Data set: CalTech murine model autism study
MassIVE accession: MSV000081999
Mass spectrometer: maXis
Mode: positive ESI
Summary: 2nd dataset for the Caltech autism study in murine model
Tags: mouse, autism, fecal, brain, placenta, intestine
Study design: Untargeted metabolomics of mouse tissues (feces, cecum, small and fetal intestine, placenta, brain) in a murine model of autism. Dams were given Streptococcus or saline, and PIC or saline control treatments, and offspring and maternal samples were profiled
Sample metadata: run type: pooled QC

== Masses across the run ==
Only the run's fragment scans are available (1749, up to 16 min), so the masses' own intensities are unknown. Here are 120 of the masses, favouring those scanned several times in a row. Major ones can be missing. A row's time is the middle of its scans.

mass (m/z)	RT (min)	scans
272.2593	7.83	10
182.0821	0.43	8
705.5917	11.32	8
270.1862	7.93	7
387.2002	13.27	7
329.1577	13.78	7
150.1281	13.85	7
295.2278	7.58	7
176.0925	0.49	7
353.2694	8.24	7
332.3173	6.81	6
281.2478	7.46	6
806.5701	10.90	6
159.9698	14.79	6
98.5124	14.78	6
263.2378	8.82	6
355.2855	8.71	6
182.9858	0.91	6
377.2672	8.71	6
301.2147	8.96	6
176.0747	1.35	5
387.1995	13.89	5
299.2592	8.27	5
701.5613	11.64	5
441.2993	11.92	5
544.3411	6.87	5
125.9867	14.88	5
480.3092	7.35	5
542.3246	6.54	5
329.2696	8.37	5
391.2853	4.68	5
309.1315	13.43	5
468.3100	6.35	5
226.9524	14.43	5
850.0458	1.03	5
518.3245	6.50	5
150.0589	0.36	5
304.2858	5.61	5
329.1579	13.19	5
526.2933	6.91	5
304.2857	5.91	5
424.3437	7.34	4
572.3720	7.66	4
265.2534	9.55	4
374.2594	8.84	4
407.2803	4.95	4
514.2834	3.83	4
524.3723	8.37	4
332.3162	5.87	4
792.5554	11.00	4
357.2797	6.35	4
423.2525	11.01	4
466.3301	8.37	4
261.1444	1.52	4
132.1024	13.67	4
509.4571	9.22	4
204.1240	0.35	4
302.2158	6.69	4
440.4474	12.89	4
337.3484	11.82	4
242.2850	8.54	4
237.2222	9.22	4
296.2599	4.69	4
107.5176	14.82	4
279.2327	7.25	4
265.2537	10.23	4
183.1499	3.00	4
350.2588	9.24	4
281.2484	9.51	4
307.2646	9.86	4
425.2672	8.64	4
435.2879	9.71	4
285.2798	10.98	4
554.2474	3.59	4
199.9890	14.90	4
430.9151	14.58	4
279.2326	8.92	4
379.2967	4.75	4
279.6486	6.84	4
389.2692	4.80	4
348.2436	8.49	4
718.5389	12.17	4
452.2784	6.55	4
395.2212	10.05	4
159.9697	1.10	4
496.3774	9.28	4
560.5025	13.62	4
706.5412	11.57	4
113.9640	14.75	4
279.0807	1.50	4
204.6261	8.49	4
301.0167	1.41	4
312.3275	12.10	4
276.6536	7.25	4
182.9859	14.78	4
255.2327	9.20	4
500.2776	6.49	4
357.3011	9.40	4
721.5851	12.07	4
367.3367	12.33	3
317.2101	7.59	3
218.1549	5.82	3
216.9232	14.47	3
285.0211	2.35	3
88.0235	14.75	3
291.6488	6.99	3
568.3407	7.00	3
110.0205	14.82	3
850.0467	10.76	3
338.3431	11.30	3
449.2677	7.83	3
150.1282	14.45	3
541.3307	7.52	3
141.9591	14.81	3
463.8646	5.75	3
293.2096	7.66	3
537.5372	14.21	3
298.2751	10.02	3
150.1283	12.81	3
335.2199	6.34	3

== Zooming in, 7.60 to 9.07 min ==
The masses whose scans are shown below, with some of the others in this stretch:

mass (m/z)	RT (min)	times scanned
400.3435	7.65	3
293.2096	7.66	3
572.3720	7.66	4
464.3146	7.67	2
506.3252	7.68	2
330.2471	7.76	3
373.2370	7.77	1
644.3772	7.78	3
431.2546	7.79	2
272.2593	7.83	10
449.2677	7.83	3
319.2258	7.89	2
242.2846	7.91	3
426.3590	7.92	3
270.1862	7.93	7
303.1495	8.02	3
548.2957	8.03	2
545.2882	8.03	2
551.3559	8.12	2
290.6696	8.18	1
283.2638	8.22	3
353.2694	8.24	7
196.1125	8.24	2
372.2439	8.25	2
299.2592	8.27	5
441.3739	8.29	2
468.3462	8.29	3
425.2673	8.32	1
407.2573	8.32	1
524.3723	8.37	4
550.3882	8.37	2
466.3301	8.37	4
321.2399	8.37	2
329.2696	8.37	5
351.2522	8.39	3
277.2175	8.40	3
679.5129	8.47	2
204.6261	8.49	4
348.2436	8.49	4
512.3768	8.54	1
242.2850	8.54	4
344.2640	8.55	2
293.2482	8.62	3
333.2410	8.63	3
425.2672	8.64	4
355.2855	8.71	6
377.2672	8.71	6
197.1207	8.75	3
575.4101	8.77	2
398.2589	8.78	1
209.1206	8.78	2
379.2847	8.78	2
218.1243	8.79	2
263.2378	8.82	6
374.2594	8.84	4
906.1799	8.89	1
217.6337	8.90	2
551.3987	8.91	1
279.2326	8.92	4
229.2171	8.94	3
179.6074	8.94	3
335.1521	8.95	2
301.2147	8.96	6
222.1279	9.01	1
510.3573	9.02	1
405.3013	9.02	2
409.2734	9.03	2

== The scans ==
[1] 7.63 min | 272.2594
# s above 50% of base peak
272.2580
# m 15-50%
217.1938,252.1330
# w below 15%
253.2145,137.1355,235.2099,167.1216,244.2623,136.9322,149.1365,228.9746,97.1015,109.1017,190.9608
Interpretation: Composition C16H34NO2+; not identified further.

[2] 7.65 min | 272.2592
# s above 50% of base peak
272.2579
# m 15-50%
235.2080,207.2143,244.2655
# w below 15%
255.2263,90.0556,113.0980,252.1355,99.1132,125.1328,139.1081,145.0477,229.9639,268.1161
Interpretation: Composition C16H34NO2+; not identified further.

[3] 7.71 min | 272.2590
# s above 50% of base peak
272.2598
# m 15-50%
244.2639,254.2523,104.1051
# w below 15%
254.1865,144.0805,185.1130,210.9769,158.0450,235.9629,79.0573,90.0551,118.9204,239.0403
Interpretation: Composition C16H34NO2+; not identified further.

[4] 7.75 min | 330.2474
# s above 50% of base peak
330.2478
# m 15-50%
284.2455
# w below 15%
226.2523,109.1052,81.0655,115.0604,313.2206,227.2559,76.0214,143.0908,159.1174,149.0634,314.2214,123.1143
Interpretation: Best ion formula, uncertain: C18H36NO2S+. This scan alone may not settle the call.

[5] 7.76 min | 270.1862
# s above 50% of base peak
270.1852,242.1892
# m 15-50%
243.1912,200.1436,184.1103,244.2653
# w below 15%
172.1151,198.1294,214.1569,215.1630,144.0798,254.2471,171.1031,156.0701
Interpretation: Best ion formula, uncertain: C18H24NO+. This scan alone may not settle the call.

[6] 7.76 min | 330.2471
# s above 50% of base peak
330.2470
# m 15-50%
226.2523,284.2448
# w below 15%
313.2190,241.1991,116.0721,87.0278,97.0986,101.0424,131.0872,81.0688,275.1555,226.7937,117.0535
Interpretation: Composition C18H36NO2S+; not identified further. This scan alone may not settle the call.

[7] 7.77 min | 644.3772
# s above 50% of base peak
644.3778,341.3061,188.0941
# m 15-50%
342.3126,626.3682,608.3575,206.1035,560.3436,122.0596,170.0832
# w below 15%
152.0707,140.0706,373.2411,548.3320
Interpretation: C29H59NO12P+; most likely C29H58NO12P as [M+H]+. No structure assigned. Estimated probability 0.90.
Ranked candidates for C29H58NO12P [M+H]+:
  CCCCCCCCCCCCCCCCCC(=O)OCC(O)COP(=O)(O)OCCNCC1(O)OCC(O)C(O)C1O 0.32
  CCCCCCCCCCCCCCCCCC(=O)OC(CO)COP(=O)(O)OCCNCC1(O)OCC(O)C(O)C1O 0.17
  not listed 0.51
Annotated peaks:
  644.3778 C29H59NO12P+ precursor
  626.3682 C29H57NO11P+ loss of H2O
  608.3575 C29H55NO10P+ loss of 2 H2O
  341.3061 C21H41O3+
  206.1035 C8H16NO5+
  152.0707 C8H10NO2+
  140.0706 C7H10NO2+
  122.0596 C7H8NO+

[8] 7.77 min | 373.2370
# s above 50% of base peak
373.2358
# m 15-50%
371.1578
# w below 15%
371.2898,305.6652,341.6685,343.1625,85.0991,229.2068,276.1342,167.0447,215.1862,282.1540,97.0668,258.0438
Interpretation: Unassigned.

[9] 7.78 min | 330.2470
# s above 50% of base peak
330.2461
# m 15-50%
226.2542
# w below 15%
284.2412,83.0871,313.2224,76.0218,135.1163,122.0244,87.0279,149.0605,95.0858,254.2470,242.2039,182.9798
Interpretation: Composition C18H36NO2S+; not identified further. Estimated probability 0.93.
Annotated peaks:
  330.2461 C18H36NO2S+ precursor
  284.2412 C17H34NS+ loss of CH2O2
  226.2542 C15H32N+
  135.1163 C10H15+
  95.0858 C7H11+
  76.0218 C2H6NS+

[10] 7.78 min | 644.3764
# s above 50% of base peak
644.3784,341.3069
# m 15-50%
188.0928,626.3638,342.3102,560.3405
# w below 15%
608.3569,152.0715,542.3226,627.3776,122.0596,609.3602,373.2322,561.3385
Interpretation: C29H59NO12P+; most likely C29H58NO12P as [M+H]+. No structure assigned. Estimated probability 0.92.
Ranked candidates for C29H58NO12P [M+H]+:
  CCCCCCCCCCCCCCCCCC(=O)OCC(O)COP(=O)(O)OCCNCC1(O)OCC(O)C(O)C1O 0.32
  CCCCCCCCCCCCCCCCCC(=O)OC(CO)COP(=O)(O)OCCNCC1(O)OCC(O)C(O)C1O 0.17
  not listed 0.51
Annotated peaks:
  644.3784 C29H59NO12P+ precursor
  608.3569 C29H55NO10P+ loss of 2 H2O
  341.3069 C21H41O3+
  188.0928 C8H14NO4+
  152.0715 C8H10NO2+
  122.0596 C7H8NO+

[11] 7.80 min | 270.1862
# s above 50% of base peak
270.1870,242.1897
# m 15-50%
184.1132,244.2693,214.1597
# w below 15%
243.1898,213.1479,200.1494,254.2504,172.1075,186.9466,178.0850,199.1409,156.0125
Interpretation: Best ion formula, uncertain: C18H24NO+. This scan alone may not settle the call.

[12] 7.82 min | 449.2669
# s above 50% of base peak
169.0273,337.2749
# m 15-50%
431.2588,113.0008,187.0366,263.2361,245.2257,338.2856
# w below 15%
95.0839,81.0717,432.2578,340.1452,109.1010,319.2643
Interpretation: C22H42O7P+; most likely C22H41O7P as [M+H]+. No structure assigned. Estimated probability 0.93.
Ranked candidates for C22H41O7P [M+H]+:
  CCCCCC=CCC=CCCCCCCCC(=O)OCC(O)COP(=O)(O)OC 0.50
  CCCCCC=CCC=CCCCCCCCC(=O)OC(CO)COP(=O)(O)OC (in silico) 0.05
  not listed 0.45
Annotated peaks:
  431.2588 C22H40O6P+ loss of H2O
  337.2749 C21H37O3+
  319.2643 C21H35O2+
  187.0366 C4H12O6P+
  169.0273 C4H10O5P+
  113.0008 CH6O4P+
  109.1010 C8H13+

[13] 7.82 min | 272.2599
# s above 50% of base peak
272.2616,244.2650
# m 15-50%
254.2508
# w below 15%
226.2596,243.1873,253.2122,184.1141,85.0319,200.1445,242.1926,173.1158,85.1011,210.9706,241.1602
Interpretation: Mass differences fit CO to 244.2650. By mass alone: 85.1011 C6H13+.

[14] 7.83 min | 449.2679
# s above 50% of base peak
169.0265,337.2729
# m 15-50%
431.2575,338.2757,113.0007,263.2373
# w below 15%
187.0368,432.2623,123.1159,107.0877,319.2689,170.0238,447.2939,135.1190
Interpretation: [M+H]+ of C22H41O7P; a weak lead is CCCCCC=CCC=CCCCCCCCC(=O)OCC(O)COP(=O)(O)OC or something close to it. Estimated probability 0.55.
Annotated peaks:
  431.2575 C22H40O6P+ loss of H2O
  263.2373 C18H31O+
  187.0368 C4H12O6P+
  169.0265 C4H10O5P+
  113.0007 CH6O4P+

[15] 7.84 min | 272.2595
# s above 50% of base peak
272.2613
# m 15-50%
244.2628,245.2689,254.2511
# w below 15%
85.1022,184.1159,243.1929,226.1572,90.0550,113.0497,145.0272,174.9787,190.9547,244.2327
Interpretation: By mass alone: 90.0550 C3H8NO2+, 85.1022 C6H13+.

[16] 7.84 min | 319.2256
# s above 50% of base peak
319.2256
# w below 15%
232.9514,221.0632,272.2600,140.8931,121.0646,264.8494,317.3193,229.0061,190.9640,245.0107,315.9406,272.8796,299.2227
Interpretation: Composition C18H32NaO3+; not identified further. Another ion of the same compound would help confirm this.

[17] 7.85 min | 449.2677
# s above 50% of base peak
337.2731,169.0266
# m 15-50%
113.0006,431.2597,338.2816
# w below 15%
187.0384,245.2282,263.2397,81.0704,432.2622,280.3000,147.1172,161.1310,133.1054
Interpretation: Composition C22H42O7P+; not identified further. Estimated probability 0.99.
Annotated peaks:
  245.2282 C18H29+
  169.0266 C4H10O5P+
  147.1172 C11H15+
  113.0006 CH6O4P+
  81.0704 C6H9+

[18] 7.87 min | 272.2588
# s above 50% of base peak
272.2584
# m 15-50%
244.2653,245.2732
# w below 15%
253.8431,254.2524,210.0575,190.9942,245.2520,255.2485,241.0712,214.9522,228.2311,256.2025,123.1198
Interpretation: Composition C16H34NO2+; not identified further.

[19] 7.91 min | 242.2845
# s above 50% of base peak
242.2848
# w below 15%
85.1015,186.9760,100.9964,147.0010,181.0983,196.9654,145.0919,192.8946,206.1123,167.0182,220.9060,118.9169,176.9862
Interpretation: Composition C16H36N+; not identified further.

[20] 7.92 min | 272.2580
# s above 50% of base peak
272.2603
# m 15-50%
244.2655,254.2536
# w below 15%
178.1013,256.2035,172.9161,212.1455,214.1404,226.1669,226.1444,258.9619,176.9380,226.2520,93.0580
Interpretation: Composition C16H34NO2+; not identified further. This scan alone may not settle the call.

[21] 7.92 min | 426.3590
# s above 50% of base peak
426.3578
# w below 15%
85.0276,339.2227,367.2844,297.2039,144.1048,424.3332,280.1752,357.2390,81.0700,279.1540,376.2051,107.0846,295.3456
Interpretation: Composition C25H48NO4+; not identified further.

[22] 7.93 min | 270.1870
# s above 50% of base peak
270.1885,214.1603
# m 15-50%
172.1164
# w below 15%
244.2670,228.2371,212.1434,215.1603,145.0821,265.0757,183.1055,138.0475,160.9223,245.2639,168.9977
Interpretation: Ranked ion formulas (unconfirmed): C18H24NO+ 0.28.

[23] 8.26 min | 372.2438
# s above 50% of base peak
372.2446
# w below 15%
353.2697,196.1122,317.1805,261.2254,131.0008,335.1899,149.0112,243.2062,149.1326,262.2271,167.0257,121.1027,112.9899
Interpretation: By mass alone: 149.1326 C11H17+.

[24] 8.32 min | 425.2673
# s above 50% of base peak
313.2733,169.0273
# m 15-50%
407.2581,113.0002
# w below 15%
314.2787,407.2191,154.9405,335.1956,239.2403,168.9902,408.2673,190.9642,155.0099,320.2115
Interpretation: [M+H]+ of C20H41O7P; a weak lead is CCCCCCCCCCCCCCCC(=O)OCC(O)COP(=O)(O)OC or something close to it. Estimated probability 0.65.
Annotated peaks:
  407.2581 C20H40O6P+ loss of H2O
  313.2733 C19H37O3+
  169.0273 C4H10O5P+
  168.9902 C3H6O6P+
  113.0002 CH6O4P+

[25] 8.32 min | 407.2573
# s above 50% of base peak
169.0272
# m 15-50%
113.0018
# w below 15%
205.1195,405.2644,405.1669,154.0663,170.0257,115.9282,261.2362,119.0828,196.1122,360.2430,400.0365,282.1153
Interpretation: Elutes with scan 24, and the two masses fit one molecule, C20H41O7P, as [M+H]+ there and [M+H-H2O]+ here. The ion is then C20H40O6P+.
Annotated peaks:
  169.0272 C4H10O5P+

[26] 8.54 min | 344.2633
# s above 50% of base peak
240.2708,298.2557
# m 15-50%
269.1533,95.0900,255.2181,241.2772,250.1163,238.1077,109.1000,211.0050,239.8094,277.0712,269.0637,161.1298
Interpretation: Unknown.

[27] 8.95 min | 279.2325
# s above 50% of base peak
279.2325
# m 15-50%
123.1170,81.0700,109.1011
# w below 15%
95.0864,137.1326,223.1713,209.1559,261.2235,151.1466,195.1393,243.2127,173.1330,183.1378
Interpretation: Composition C18H31O2+; not identified further. Estimated probability 1.00. Likely class: Fatty Acyls.
Annotated peaks:
  279.2325 C18H31O2+ precursor
  195.1393 C12H19O2+ loss of C6H12
  183.1378 C11H19O2+ loss of C7H12
  137.1326 C10H17+
  123.1170 C9H15+
  109.1011 C8H13+
  95.0864 C7H11+
  81.0700 C6H9+

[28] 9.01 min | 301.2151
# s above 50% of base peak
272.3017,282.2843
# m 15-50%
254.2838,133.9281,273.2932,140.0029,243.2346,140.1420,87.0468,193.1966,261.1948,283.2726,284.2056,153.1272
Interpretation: Best ion formula, uncertain: C18H30NaO2+. Another ion of the same compound would help confirm this.

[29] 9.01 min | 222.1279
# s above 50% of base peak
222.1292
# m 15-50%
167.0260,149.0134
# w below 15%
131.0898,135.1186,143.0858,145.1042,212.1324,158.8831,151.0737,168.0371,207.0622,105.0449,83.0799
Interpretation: Best ion formula, uncertain: C16H16N+. Possibly formed in the source. Some main peaks are unassigned, so the spectrum may be mixed.

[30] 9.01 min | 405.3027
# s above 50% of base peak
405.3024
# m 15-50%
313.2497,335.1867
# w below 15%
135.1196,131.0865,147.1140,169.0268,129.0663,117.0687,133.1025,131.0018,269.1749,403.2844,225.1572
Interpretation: By mass alone: 131.0865 C10H11+, 129.0663 C5H9N2O2+.

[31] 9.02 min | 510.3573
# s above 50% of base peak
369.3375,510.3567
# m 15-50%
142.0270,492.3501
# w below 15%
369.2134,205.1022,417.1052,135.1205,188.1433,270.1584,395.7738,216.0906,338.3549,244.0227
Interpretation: Best ion formula, uncertain: C25H53NO7P+. Estimated probability 0.80.
Annotated peaks:
  510.3567 C25H53NO7P+ precursor
  369.3375 C23H45O3+
  205.1022 C16H13+
  188.1433 C13H18N+
  142.0270 C2H9NO4P+

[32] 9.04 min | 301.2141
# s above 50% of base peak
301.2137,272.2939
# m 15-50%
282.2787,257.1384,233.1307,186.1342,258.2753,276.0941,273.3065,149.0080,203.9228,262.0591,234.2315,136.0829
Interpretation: Best ion formula, uncertain: C18H30NaO2+. Another ion of the same compound would help confirm this.

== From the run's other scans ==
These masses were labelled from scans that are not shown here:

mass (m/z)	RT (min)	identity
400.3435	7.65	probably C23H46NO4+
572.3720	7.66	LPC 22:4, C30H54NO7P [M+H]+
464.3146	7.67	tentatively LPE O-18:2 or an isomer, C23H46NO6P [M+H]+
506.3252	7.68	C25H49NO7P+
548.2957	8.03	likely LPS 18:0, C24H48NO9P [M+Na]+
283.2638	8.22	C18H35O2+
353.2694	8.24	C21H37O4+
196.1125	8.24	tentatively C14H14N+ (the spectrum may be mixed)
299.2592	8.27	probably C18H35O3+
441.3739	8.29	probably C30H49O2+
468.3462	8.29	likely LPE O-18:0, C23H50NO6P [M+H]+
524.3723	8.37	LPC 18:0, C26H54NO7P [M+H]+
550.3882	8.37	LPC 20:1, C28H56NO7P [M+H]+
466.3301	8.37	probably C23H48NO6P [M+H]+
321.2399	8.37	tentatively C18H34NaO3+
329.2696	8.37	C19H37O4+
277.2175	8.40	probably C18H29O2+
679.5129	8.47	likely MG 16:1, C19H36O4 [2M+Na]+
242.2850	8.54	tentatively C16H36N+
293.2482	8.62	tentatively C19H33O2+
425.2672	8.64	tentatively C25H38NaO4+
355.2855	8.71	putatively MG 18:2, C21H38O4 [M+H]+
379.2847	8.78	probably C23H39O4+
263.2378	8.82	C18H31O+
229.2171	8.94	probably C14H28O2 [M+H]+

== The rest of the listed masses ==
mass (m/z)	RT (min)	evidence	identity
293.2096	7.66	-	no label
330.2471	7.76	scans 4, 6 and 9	tentatively C18H36NO2S+
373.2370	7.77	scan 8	no label
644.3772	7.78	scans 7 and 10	probably C29H58NO12P [M+H]+
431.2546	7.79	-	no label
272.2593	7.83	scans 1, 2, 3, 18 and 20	probably C16H34NO2+
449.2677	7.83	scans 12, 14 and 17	tentatively CCCCCC=CCC=CCCCCCCCC(=O)OCC(O)COP(=O)(O)OC or an isomer, C22H41O7P [M+H]+
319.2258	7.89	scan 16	probably C18H32NaO3+
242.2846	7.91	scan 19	probably C16H36N+
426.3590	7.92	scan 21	probably C25H48NO4+
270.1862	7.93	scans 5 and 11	tentatively C18H24NO+
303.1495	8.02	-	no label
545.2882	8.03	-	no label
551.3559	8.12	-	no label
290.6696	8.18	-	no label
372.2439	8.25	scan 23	no label
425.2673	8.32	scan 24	tentatively CCCCCCCCCCCCCCCC(=O)OCC(O)COP(=O)(O)OC or an isomer, C20H41O7P [M+H]+
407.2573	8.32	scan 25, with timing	probably [M+H-H2O]+ of the molecule that gives 425.2673 (tentatively CCCCCCCCCCCCCCCC(=O)OCC(O)COP(=O)(O)OC or an isomer)
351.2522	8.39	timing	probably [M+Na]+ of the molecule that gives 679.5129 (likely MG 16:1)
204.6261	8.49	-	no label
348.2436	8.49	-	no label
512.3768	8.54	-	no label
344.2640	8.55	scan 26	no label
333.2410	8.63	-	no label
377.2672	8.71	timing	probably [M+Na]+ of the molecule that gives 355.2855 (putatively MG 18:2)
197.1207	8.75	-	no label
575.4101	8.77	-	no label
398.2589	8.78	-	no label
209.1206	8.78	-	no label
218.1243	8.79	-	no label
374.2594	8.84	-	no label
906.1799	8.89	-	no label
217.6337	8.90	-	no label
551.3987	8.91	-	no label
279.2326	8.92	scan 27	C18H31O2+
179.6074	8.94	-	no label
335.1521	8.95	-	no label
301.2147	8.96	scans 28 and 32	tentatively C18H30NaO2+
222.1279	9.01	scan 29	tentatively C16H16N+ (the spectrum may be mixed)
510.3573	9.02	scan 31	tentatively C25H53NO7P+
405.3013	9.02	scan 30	no label
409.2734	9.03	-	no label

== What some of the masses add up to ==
- At 8.32 min, 2 masses probably come from one molecule, tentatively CCCCCCCCCCCCCCCC(=O)OCC(O)COP(=O)(O)OC or an isomer (C20H41O7P): 425.2673 [M+H]+ and 407.2573 [M+H-H2O]+.
- At 8.47 min, 2 masses probably come from one molecule, likely MG 16:1 (C19H36O4): 679.5129 [2M+Na]+ and 351.2522 [M+Na]+.
- At 8.71 min, 2 masses probably come from one molecule, putatively MG 18:2 (C21H38O4): 355.2855 [M+H]+ and 377.2672 [M+Na]+.